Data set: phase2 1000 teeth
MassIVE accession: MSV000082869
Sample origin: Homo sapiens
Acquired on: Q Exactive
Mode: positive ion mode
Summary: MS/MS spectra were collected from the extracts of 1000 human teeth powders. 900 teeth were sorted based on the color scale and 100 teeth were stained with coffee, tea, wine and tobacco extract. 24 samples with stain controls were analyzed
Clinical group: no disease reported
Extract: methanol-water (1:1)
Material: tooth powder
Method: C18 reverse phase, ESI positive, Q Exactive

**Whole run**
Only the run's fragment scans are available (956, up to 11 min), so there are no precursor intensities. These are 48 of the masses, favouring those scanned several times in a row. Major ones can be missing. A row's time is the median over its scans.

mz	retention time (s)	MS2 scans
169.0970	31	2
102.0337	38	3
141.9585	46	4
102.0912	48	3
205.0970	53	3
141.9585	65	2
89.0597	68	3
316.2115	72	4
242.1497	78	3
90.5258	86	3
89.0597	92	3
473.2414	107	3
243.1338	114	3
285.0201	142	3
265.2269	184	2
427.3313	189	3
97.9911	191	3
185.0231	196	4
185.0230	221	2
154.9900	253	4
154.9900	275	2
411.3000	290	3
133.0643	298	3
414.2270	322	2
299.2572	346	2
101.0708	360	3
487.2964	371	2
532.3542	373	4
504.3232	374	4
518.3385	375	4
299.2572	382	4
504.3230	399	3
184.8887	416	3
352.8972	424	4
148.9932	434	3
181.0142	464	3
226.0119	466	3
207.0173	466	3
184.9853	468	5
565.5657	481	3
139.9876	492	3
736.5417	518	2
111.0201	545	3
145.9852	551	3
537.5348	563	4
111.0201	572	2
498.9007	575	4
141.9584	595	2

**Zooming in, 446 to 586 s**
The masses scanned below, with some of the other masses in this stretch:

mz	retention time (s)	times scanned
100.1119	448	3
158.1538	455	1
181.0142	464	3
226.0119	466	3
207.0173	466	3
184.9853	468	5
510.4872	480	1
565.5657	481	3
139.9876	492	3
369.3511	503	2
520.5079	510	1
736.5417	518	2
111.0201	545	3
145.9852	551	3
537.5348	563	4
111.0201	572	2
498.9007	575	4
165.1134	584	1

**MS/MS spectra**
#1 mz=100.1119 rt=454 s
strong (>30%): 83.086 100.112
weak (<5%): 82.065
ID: Composition C6H14N+; not identified further.
Peaks:
100.112 C6H14N+ (precursor)
83.086 C6H11+ loss of NH3

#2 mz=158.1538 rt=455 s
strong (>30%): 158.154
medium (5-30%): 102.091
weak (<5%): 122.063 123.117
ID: Ion C9H20NO+, likely [M+H]+ of C9H19NO; structure open.
Peaks:
158.154 C9H20NO+ (precursor)
123.117 C9H15+ loss of H2O + NH3
102.091 C5H12NO+ loss of C4H8

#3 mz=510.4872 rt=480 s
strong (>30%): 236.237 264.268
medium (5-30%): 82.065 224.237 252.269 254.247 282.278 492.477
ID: Lipid: Cer 32:1;O2 (C32H63NO3, [M+H]+). Sum composition; the individual chains are not resolved.
Peaks:
492.477 C32H62NO2+ loss of H2O
282.278 C18H36NO+
264.268 C18H34N+
254.247 C16H32NO+
252.269 C17H34N+
236.237 C16H30N+
224.237 C15H30N+
82.065 C5H8N+

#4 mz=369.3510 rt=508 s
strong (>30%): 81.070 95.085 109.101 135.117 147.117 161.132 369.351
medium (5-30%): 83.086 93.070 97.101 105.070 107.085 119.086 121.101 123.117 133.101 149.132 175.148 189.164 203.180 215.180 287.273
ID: Composition C27H45+; not identified further. Likely class: Steroids and steroid derivatives.
Peaks:
369.351 C27H45+ (precursor)
287.273 C21H35+ loss of C6H10
215.180 C16H23+
203.180 C15H23+
189.164 C14H21+
175.148 C13H19+
161.132 C12H17+
149.132 C11H17+
147.117 C11H15+
135.117 C10H15+
133.101 C10H13+
123.117 C9H15+
121.101 C9H13+
119.086 C9H11+
109.101 C8H13+
107.085 C8H11+
105.070 C8H9+
97.101 C7H13+
95.085 C7H11+
93.070 C7H9+
83.086 C6H11+
81.070 C6H9+

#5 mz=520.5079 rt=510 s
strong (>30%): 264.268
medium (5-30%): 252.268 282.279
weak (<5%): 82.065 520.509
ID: [M+H-H2O]+ of Cer 18:1;O2/16:0, C34H67NO3 (rule-based lipid annotation).
Peaks:
520.509 C34H66NO2+ (precursor)
282.279 C18H36NO+
264.268 C18H34N+
252.268 C17H34N+

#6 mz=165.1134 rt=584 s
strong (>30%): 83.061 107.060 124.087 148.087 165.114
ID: Composition C8H13N4+; not identified further.
Peaks:
165.114 C8H13N4+ (precursor)
148.087 C8H10N3+ loss of NH3
124.087 C6H10N3+ loss of C2H3N
107.060 C6H7N2+ loss of C2H6N2
83.061 C4H7N2+ loss of C4H6N2

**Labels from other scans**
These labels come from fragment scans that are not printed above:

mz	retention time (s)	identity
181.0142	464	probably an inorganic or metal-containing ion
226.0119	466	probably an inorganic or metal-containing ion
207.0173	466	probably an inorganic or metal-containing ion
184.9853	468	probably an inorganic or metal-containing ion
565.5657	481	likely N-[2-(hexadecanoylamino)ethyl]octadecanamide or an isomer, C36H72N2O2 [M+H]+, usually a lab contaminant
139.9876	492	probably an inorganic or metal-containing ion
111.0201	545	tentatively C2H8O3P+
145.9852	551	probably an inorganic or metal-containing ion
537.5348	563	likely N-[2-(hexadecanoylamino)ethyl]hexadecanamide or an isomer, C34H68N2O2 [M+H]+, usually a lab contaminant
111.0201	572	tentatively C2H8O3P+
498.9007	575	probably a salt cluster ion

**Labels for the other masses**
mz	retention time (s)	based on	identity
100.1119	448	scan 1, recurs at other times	C6H14N+ (perhaps background, or a peak's tail)
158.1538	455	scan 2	probably C9H19NO [M+H]+
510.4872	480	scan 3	Cer 32:1;O2, C32H63NO3 [M+H]+
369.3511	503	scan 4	C27H45+
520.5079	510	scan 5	Cer 18:1;O2/16:0, C34H67NO3 [M+H-H2O]+
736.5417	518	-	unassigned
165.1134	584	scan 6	C8H13N4+